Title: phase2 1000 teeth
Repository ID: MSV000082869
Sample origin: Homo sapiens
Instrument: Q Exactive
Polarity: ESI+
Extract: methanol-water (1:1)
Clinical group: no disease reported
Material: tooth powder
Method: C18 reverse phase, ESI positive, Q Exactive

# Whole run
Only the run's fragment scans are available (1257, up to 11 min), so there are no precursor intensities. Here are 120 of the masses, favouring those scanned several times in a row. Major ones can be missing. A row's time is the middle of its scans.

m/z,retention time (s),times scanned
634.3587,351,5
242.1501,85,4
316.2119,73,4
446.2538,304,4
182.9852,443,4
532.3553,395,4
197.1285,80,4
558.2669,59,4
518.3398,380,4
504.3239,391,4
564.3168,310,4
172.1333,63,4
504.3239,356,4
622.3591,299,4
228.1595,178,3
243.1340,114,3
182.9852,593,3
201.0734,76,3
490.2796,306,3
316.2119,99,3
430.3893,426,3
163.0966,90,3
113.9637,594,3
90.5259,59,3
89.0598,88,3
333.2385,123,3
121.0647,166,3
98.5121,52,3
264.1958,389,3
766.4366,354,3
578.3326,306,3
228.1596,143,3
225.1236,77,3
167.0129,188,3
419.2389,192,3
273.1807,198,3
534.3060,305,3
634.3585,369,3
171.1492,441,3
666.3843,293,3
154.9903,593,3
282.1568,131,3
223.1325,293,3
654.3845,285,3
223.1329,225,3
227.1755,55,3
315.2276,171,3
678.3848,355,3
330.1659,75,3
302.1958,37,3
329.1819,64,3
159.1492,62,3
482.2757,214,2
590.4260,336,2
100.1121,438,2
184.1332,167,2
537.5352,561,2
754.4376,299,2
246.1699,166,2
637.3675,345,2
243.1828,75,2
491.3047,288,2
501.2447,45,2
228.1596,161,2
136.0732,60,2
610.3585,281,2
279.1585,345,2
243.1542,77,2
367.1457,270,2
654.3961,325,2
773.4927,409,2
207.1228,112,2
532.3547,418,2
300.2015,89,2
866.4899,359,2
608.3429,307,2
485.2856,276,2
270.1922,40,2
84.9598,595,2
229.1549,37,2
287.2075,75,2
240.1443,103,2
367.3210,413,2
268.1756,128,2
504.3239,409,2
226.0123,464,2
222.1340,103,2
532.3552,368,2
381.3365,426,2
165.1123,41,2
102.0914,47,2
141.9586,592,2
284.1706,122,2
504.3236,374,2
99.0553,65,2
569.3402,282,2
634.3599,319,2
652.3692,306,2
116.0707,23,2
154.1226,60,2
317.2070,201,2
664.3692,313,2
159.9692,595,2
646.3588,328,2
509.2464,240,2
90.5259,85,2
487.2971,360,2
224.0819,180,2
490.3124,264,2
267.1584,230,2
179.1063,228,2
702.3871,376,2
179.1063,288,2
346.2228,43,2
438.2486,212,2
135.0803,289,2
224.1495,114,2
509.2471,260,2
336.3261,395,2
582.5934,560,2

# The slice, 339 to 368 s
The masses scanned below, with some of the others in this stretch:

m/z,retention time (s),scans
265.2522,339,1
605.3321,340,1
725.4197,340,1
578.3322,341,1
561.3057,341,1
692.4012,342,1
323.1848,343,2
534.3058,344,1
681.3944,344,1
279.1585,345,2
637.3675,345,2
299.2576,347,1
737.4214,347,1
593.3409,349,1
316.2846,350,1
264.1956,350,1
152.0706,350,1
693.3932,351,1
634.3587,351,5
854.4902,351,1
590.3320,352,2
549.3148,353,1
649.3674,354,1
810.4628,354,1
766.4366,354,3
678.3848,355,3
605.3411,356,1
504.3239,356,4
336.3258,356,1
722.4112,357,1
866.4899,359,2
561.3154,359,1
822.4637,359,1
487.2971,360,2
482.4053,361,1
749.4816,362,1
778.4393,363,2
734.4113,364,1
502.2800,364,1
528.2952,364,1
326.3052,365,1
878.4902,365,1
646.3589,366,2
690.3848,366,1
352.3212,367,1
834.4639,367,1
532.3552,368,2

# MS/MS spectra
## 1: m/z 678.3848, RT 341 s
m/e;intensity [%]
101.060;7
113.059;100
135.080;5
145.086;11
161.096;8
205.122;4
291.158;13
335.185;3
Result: Fragments: 291.158 C17H23O4+, 113.059 C6H9O2+. Likely formula C36H52O11 ([M+NH4]+, ion C36H56NO11+).

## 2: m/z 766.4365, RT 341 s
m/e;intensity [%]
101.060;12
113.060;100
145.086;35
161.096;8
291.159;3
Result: Ion formula probably C40H64NO13+.
Possible structures for C40H60O13 [M+NH4]+ (probability): COC1CC(OC2C(O)CC(OC3C(C)OC(OC4CC5=CCC6C(=O)C(c7ccoc7C)CCC6C5(C)CC4O)CC3OC)OC2C)OC(C)C1O: 0.20; something else: 0.80

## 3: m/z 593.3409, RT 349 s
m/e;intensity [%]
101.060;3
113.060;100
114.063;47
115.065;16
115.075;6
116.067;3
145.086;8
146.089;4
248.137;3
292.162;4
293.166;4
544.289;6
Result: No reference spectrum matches. Formula: undetermined. By mass alone: 145.086 C7H13O3+, 113.060 C6H9O2+.

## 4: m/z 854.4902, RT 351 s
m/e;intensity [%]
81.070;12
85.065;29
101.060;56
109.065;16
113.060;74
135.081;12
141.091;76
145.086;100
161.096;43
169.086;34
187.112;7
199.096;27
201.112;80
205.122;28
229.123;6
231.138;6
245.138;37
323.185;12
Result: Assigned ions: 201.112 C10H17O4+, 145.086 C7H13O3+, 141.091 C8H13O2+, 113.060 C6H9O2+. Ion formula probably C44H72NO15+.
Possible structures for C44H68O15 [M+NH4]+ (probability): COC1C(O)CC(OC2C(O)CC(OC3C(O)CC(OC4CCC5(C)C(CCC6C5CC(OC(C)=O)C5(C)C(C7=CC(=O)OC7)CCC65O)C4)OC3C)OC2C)OC1C: 0.32; CCC(=O)OC12CCC(C3=CC(=O)OC3)C1(C)C(O)CC1C2CCC2CC(OC3CC(OC4CC(O)C(O)C(C)O4)C(OC4CC(O)C(O)C(C)O4)C(C)O3)CCC21C: 0.08; CCC(=O)OC1CC2(O)C3CCC4CC(OC5CC(OC6CC(O)C(O)C(C)O6)C(OC6CC(O)C(O)C(C)O6)C(C)O5)CCC4(C)C3CCC2(C)C1C1=CC(=O)OC1: 0.05; something else: 0.55

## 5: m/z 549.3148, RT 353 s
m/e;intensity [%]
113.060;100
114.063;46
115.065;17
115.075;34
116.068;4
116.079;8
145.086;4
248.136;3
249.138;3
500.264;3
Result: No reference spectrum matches. Formula: undetermined. By mass alone: 115.075 C6H11O2+, 113.060 C6H9O2+.

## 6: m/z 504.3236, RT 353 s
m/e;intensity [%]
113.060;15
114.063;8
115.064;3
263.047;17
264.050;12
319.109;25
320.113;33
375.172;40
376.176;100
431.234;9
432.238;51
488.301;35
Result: Ion formula probably C29H47NO4P+. A better scan would help confirm this. Some main peaks are unassigned, so the spectrum may be mixed.

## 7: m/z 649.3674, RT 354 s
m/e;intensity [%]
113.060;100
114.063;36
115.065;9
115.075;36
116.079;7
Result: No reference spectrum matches. Formula: undetermined. By mass alone: 115.075 C6H11O2+, 113.060 C6H9O2+.

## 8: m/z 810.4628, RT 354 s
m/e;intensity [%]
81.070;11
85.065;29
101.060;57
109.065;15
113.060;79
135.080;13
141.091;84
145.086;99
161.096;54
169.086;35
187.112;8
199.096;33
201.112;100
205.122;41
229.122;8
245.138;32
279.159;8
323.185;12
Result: Fragments: 201.112 C10H17O4+, 145.086 C7H13O3+, 141.091 C8H13O2+, 113.060 C6H9O2+. Likely formula C42H64O14 ([M+NH4]+, ion C42H68NO14+).
Possible structures for C42H64O14 [M+NH4]+ (probability): COC1CC(OC2C(C)OC(OC3C(C)OC(OC4CC5=CCC6C(=O)C(C)(C7=CC(=O)OC7C)CCC6C5(C)CC4O)CC3OC)CC2OC)OC(C)C1O: 0.18; COC1CC(OC2C(C)OC(OC3C(C)OC(OC4CCC5(C)C(=CCC6=C7OC8COC9(C)OCC7(CCC65)C89)C4)C(O)C3OC)CC2OC)OC(C)C1O: 0.06; COC1CC(OC2C(C)OC(OC3C(C)OC(OC4CC5=CCC6=C7OC8COC9(C)OCC7(CCC6C5(C)CC4O)C89)CC3OC)CC2OC)OC(C)C1O: 0.06; COC1OC2(C)OCC3OC(=O)C4CC=C5CC(C6CC(OC)C(OC7CC(O)C(OC8CC(OC)C(O)C(C)O8)C(C)O7)C(C)O6)CCC5(C)C4CC=C1C32: 0.04; something else: 0.66

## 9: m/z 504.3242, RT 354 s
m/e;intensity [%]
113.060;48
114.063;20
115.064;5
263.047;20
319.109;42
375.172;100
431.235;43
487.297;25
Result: Assigned ions: 431.235 C25H36O4P+, 375.172 C21H28O4P+. Tentatively CC(C)(C)c1cc2c(c(C(C)(C)C)c1)OP(=O)(O)Oc1c(cc(C(C)(C)C)cc1C(C)(C)C)C2 (C29H43O4P, [M+NH4]+).
Possible structures for C29H43O4P [M+NH4]+ (probability): CC(C)(C)c1cc2c(c(C(C)(C)C)c1)OP(=O)(O)Oc1c(cc(C(C)(C)C)cc1C(C)(C)C)C2: 0.61; something else: 0.39

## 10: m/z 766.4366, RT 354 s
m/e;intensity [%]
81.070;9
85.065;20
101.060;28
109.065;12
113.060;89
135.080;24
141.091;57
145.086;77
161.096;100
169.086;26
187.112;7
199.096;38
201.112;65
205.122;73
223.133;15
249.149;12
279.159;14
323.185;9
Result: Fragments: 161.096 C11H13O+, 145.086 C7H13O3+, 113.060 C6H9O2+. Ion formula probably C40H64NO13+.

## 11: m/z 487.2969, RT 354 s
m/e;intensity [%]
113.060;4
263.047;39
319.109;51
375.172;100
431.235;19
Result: Elutes with scan 9, and together they fit one molecule, C29H43O4P, as [M+NH4]+ there and [M+H]+ here. Fragments: 431.235 C25H36O4P+, 375.172 C21H28O4P+, 319.109 C17H20O4P+, 263.047 C13H12O4P+. Tentatively CC(C)(C)c1cc2c(c(C(C)(C)C)c1)OP(=O)(O)Oc1c(cc(C(C)(C)C)cc1C(C)(C)C)C2 (C29H43O4P, [M+H]+).
Possible structures for C29H43O4P [M+H]+ (probability): CC(C)(C)c1cc2c(c(C(C)(C)C)c1)OP(=O)(O)Oc1c(cc(C(C)(C)C)cc1C(C)(C)C)C2: 0.54; CC(C)(C)c1ccc2c(C(C)(C)C)c1Cc1c(C(C)(C)C)ccc(c1C(C)(C)C)OP(=O)(O)O2: 0.04; COP1(=O)Oc2c(cc(C(C)(C)C)cc2C(C)(C)C)-c2cc(C(C)(C)C)cc(C(C)(C)C)c2O1: 0.04; CC(C)(C)c1cc2c(c(C(C)(C)C)c1)Cc1c(cc(C(C)(C)C)cc1C(C)(C)C)OP(=O)(O)O2: 0.04; something else: 0.34

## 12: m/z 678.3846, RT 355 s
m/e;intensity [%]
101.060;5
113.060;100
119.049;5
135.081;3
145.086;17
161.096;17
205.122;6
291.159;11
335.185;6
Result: Fragment formulas: 335.185 C19H27O5+, 291.159 C17H23O4+, 205.122 C13H17O2+, 161.096 C11H13O+, 145.086 C7H13O3+, 113.060 C6H9O2+. Likely formula C36H52O11 ([M+NH4]+, ion C36H56NO11+). Likely class: Benzene and substituted derivatives.

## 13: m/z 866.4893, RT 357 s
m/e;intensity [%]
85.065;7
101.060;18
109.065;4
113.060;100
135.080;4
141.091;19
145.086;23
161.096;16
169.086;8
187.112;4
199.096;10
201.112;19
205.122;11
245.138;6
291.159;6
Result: Assigned ions: 201.112 C10H17O4+, 145.086 C7H13O3+, 141.091 C8H13O2+, 113.060 C6H9O2+. Tentatively C=C(C)C(=O)OCCOCCOCCOCCOCCOCCOc1ccc(C(C)(C)c2ccc(OCCOCCOCCOCCOCCOC(=O)C(=C)C)cc2)cc1 or a related isomer (C45H68O15, [M+NH4]+). Likely class: Benzene and substituted derivatives.

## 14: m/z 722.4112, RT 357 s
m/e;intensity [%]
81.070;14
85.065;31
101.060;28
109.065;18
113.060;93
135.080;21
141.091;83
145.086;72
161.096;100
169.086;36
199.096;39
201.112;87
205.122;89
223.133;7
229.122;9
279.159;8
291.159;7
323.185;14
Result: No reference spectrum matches. Formula candidates: C38H60NO12+, score 0.58. Assuming C38H60NO12+: assigned product ions: 205.122 C13H17O2+, 201.112 C10H17O4+, 161.096 C11H13O+, 113.060 C6H9O2+.

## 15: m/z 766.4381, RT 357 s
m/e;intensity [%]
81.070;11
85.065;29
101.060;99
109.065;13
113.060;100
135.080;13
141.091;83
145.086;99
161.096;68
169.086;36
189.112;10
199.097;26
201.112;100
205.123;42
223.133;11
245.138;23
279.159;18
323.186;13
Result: Fragments: 201.112 C10H17O4+, 113.060 C6H9O2+. Ion formula probably C40H64NO13+.

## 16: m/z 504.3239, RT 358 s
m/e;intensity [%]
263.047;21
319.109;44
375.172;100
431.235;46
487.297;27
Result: Peaks explained: 431.235 C25H36O4P+, 375.172 C21H28O4P+, 319.109 C17H20O4P+. Tentatively CC(C)(C)c1cc2c(c(C(C)(C)C)c1)OP(=O)(O)Oc1c(cc(C(C)(C)C)cc1C(C)(C)C)C2 (C29H43O4P, [M+NH4]+).
Possible structures for C29H43O4P [M+NH4]+ (probability): CC(C)(C)c1cc2c(c(C(C)(C)C)c1)OP(=O)(O)Oc1c(cc(C(C)(C)C)cc1C(C)(C)C)C2: 0.63; something else: 0.37

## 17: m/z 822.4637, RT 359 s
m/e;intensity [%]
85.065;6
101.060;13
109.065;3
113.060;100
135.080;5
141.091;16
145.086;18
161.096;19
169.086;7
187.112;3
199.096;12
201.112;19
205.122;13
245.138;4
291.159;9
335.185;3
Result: Fragment formulas: 201.112 C10H17O4+, 113.060 C6H9O2+. [M+NH4]+ of C43H64O14, probably C=C(C)C(=O)OCCOCCOCCOCCOCCOc1ccc(C(C)(C)c2ccc(OCCOCCOCCOCCOCCOC(=O)C(=C)C)cc2)cc1. Likely class: Benzene and substituted derivatives.
Possible structures for C43H64O14 [M+NH4]+ (probability): C=C(C)C(=O)OCCOCCOCCOCCOCCOc1ccc(C(C)(C)c2ccc(OCCOCCOCCOCCOCCOC(=O)C(=C)C)cc2)cc1: 0.75; C=C(C)C(=O)OCCOC(C)OC(C)OC(C)OC(C)Oc1ccc(C(C)(C)c2ccc(OC(C)OC(C)OC(C)OC(C)OCCOC(=O)C(=C)C)cc2)cc1: 0.07; C=C(C)C(=O)OC(C)OC(C)OC(C)OC(C)OC(C)Oc1ccc(C(C)(C)c2ccc(OC(C)OC(C)OC(C)OC(C)OC(C)OC(=O)C(=C)C)cc2)cc1: 0.03; something else: 0.15

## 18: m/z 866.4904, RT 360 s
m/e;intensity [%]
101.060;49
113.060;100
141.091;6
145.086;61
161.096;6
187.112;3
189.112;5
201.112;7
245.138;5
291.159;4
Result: Assigned product ions: 201.112 C10H17O4+, 145.086 C7H13O3+, 113.060 C6H9O2+, 101.060 C5H9O2+. Tentatively C=C(C)C(=O)OCCOCCOCCOCCOCCOCCOc1ccc(C(C)(C)c2ccc(OCCOCCOCCOCCOCCOC(=O)C(=C)C)cc2)cc1 or a related isomer (C45H68O15, [M+NH4]+). Likely class: Benzene and substituted derivatives.

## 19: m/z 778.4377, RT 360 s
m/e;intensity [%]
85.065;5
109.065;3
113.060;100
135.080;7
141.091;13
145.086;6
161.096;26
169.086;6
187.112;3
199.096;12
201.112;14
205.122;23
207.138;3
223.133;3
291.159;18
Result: Assigned ions: 205.122 C13H17O2+, 161.096 C11H13O+, 113.060 C6H9O2+. Likely formula C41H60O13 ([M+NH4]+, ion C41H64NO13+).

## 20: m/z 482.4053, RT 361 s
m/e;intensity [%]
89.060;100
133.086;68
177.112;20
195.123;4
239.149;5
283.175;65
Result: Peaks explained: 283.175 C12H27O7+, 239.149 C10H23O6+, 195.123 C8H19O5+. Likely formula C25H52O7 ([M+NH4]+, ion C25H56NO7+).
Possible structures for C25H52O7 [M+NH4]+ (probability): CCCCCCCCCCCCCOCCOCCOCCOCCOCCOCCO: 0.27; CCCCCCCCCCCC(C)OCCOCCOCCOCCOCCOCCO (in silico): 0.08; something else: 0.65

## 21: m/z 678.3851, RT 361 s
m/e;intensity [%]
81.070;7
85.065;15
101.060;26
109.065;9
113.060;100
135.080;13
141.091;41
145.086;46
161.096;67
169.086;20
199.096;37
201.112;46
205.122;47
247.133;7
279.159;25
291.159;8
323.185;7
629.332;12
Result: Assigned ions: 205.122 C13H17O2+, 201.112 C10H17O4+, 161.096 C11H13O+, 113.060 C6H9O2+. Ion formula probably C36H56NO11+.

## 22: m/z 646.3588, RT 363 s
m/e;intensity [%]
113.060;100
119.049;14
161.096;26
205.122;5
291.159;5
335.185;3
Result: Fragments: 291.159 C17H23O4+, 205.122 C13H17O2+, 161.096 C11H13O+, 113.060 C6H9O2+. Level 3: C35H48O10 | [M+NH4]+ | C=C(C)C(=O)OCCOCCOCCOc1ccc(C(C)(C)c2ccc(OCCOCCOCCOC(=O)C(=C)C)cc2)cc1 or isomer

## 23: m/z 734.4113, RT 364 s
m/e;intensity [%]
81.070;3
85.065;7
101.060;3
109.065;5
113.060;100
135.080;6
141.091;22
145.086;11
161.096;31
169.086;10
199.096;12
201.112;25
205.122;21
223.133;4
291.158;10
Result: Fragments: 201.112 C10H17O4+, 161.096 C11H13O+, 113.060 C6H9O2+. Ion formula probably C39H60NO12+.
Possible structures for C39H56O12 [M+NH4]+ (probability): C=C(C)C(=O)OCCOCCOCCOCCOc1ccc(C(C)(C)c2ccc(OCCOCCOCCOCCOC(=O)C(=C)C)cc2)cc1: 0.46; something else: 0.54

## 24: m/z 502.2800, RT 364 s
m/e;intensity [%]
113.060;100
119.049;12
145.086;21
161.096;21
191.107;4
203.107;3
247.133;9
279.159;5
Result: Peaks explained: 279.159 C16H23O4+, 247.133 C15H19O3+, 161.096 C11H13O+, 145.086 C7H13O3+, 119.049 C8H7O+, 113.060 C6H9O2+. Ion formula probably C28H40NO7+.

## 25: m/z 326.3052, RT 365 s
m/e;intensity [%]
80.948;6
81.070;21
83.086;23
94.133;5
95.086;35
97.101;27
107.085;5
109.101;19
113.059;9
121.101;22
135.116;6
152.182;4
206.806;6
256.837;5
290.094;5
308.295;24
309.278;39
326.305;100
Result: Fragments: 309.278 C20H37O2+, 308.295 C20H38NO+, 121.101 C9H13+, 97.101 C7H13+, 95.086 C7H11+, 83.086 C6H11+. Tentatively the lipid NAE 18:1 (C20H39NO2, [M+H]+).

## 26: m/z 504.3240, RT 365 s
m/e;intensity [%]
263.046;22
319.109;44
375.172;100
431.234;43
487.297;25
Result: Fragment formulas: 375.172 C21H28O4P+, 319.109 C17H20O4P+. Tentatively CC(C)(C)c1cc2c(c(C(C)(C)C)c1)OP(=O)(O)Oc1c(cc(C(C)(C)C)cc1C(C)(C)C)C2 (C29H43O4P, [M+NH4]+).
Possible structures for C29H43O4P [M+NH4]+ (probability): CC(C)(C)c1cc2c(c(C(C)(C)C)c1)OP(=O)(O)Oc1c(cc(C(C)(C)C)cc1C(C)(C)C)C2: 0.63; something else: 0.37

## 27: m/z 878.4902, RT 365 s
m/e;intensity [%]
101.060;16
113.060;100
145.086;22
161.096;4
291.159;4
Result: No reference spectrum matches. Formula: undetermined. By mass alone: 145.086 C7H13O3+, 113.060 C6H9O2+, 101.060 C5H9O2+.

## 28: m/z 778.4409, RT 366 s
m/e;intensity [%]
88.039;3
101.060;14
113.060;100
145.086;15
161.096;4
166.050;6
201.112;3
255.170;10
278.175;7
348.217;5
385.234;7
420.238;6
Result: Likely formula C41H60O13 ([M+NH4]+, ion C41H64NO13+). A better scan would help confirm this.
Possible structures for C41H60O13 [M+NH4]+ (probability): C=C(C)C(=O)OCCOCCOCCOCCOCCOc1ccc(C(C)(C)c2ccc(OCCOCCOCCOCCOC(=O)C(=C)C)cc2)cc1: 0.22; something else: 0.78

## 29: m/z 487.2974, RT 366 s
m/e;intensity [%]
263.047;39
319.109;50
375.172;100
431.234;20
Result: Comes out with scan 9, and the two masses fit one molecule, C29H43O4P, as [M+NH4]+ there and [M+H]+ here. Assigned product ions: 431.234 C25H36O4P+, 375.172 C21H28O4P+, 319.109 C17H20O4P+, 263.047 C13H12O4P+. Tentatively CC(C)(C)c1cc2c(c(C(C)(C)C)c1)OP(=O)(O)Oc1c(cc(C(C)(C)C)cc1C(C)(C)C)C2 (C29H43O4P, [M+H]+).
Possible structures for C29H43O4P [M+H]+ (probability): CC(C)(C)c1cc2c(c(C(C)(C)C)c1)OP(=O)(O)Oc1c(cc(C(C)(C)C)cc1C(C)(C)C)C2: 0.54; CC(C)(C)c1ccc2c(C(C)(C)C)c1Cc1c(C(C)(C)C)ccc(c1C(C)(C)C)OP(=O)(O)O2: 0.04; COP1(=O)Oc2c(cc(C(C)(C)C)cc2C(C)(C)C)-c2cc(C(C)(C)C)cc(C(C)(C)C)c2O1: 0.04; CC(C)(C)c1cc2c(c(C(C)(C)C)c1)Cc1c(cc(C(C)(C)C)cc1C(C)(C)C)OP(=O)(O)O2: 0.04; something else: 0.34

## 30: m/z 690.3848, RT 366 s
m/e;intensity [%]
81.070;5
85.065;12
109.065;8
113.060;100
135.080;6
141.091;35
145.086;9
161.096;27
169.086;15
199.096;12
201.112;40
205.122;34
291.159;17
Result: Fragments: 201.112 C10H17O4+, 113.060 C6H9O2+. Ion formula probably C37H56NO11+.
Possible structures for C37H52O11 [M+NH4]+ (probability): C=C(C)C(=O)OCCOCCOCCOCCOc1ccc(C(C)(C)c2ccc(OCCOCCOCCOC(=O)C(=C)C)cc2)cc1: 0.38; something else: 0.62

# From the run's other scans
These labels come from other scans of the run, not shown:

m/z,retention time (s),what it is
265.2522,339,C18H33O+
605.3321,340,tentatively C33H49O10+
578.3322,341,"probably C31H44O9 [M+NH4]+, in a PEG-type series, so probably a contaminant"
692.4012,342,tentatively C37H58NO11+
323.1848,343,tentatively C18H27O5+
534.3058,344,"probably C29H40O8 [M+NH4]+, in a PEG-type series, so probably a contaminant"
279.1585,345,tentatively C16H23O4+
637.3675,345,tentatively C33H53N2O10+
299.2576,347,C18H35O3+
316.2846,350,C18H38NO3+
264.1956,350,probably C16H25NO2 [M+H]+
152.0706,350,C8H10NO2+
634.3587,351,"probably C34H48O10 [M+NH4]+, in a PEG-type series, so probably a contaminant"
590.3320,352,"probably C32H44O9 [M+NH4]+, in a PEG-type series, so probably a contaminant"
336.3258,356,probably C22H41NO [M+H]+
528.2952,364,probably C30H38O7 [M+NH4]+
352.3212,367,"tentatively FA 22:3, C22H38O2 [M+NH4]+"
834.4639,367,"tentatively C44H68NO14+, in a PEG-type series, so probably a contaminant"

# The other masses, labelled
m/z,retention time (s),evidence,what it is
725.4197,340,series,"likely an ethoxylated polymer, in a series with steps of C2H4O"
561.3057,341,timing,"probably [M+H]+ of the molecule that gives 578.3322 (C31H44O9), in a PEG-type series, so probably a contaminant"
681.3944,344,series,"likely an ethoxylated polymer, in a series with steps of C2H4O"
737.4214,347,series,"likely an ethoxylated polymer, in a series with steps of C2H4O"
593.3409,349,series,"likely an ethoxylated polymer, in a series with steps of C2H4O"
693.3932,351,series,"likely an ethoxylated polymer, in a series with steps of C2H4O"
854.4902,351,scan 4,"tentatively C44H72NO15+, in a PEG-type series, so probably a contaminant"
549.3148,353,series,"likely an ethoxylated polymer, in a series with steps of C2H4O"
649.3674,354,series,"likely an ethoxylated polymer, in a series with steps of C2H4O"
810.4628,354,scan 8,"probably C42H64O14 [M+NH4]+, in a PEG-type series, so probably a contaminant"
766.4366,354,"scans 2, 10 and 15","tentatively C40H64NO13+, in a PEG-type series, so probably a contaminant"
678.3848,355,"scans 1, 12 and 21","probably C36H52O11 [M+NH4]+, in a PEG-type series, so probably a contaminant"
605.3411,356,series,"likely an ethoxylated polymer, in a series with steps of C2H4O"
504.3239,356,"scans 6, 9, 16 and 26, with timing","probably [M+NH4]+ of the molecule that gives 487.2971 (C29H43O4P), usually a lab contaminant"
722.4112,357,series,"likely an ethoxylated polymer, in a series with steps of C2H4O"
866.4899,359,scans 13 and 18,"tentatively C=C(C)C(=O)OCCOCCOCCOCCOCCOCCOc1ccc(C(C)(C)c2ccc(OCCOCCOCCOCCOCCOC(=O)C(=C)C)cc2)cc1 or an isomer, C45H68O15 [M+NH4]+, usually a lab contaminant"
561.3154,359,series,"likely an ethoxylated polymer, in a series with steps of C2H4O"
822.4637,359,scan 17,"likely C=C(C)C(=O)OCCOCCOCCOCCOCCOc1ccc(C(C)(C)c2ccc(OCCOCCOCCOCCOCCOC(=O)C(=C)C)cc2)cc1, C43H64O14 [M+NH4]+, usually a lab contaminant"
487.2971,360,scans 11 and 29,"tentatively CC(C)(C)c1cc2c(c(C(C)(C)C)c1)OP(=O)(O)Oc1c(cc(C(C)(C)C)cc1C(C)(C)C)C2, C29H43O4P [M+H]+, usually a lab contaminant"
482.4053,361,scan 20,probably C25H52O7 [M+NH4]+
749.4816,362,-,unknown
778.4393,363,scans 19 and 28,"probably C41H60O13 [M+NH4]+, in a PEG-type series, so probably a contaminant"
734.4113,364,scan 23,"tentatively C39H60NO12+, in a PEG-type series, so probably a contaminant"
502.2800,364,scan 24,tentatively C28H40NO7+
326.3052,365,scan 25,"tentatively NAE 18:1, C20H39NO2 [M+H]+"
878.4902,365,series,"likely an ethoxylated polymer, in a series with steps of C2H4O"
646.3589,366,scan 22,"tentatively C=C(C)C(=O)OCCOCCOCCOc1ccc(C(C)(C)c2ccc(OCCOCCOCCOC(=O)C(=C)C)cc2)cc1 or an isomer, C35H48O10 [M+NH4]+, though it lies in a PEG-type series"
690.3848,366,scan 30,"tentatively C37H56NO11+, in a PEG-type series, so probably a contaminant"
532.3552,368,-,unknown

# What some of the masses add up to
- At 341 s, 2 masses probably come from one molecule, C31H44O9, in a PEG-type series, so probably a contaminant: 578.3322 [M+NH4]+ and 561.3057 [M+H]+.
- At 360 s, 2 masses probably come from one molecule, tentatively CC(C)(C)c1cc2c(c(C(C)(C)C)c1)OP(=O)(O)Oc1c(cc(C(C)(C)C)cc1C(C)(C)C)C2 (C29H43O4P), usually a lab contaminant: 487.2971 [M+H]+ and 504.3239 [M+NH4]+.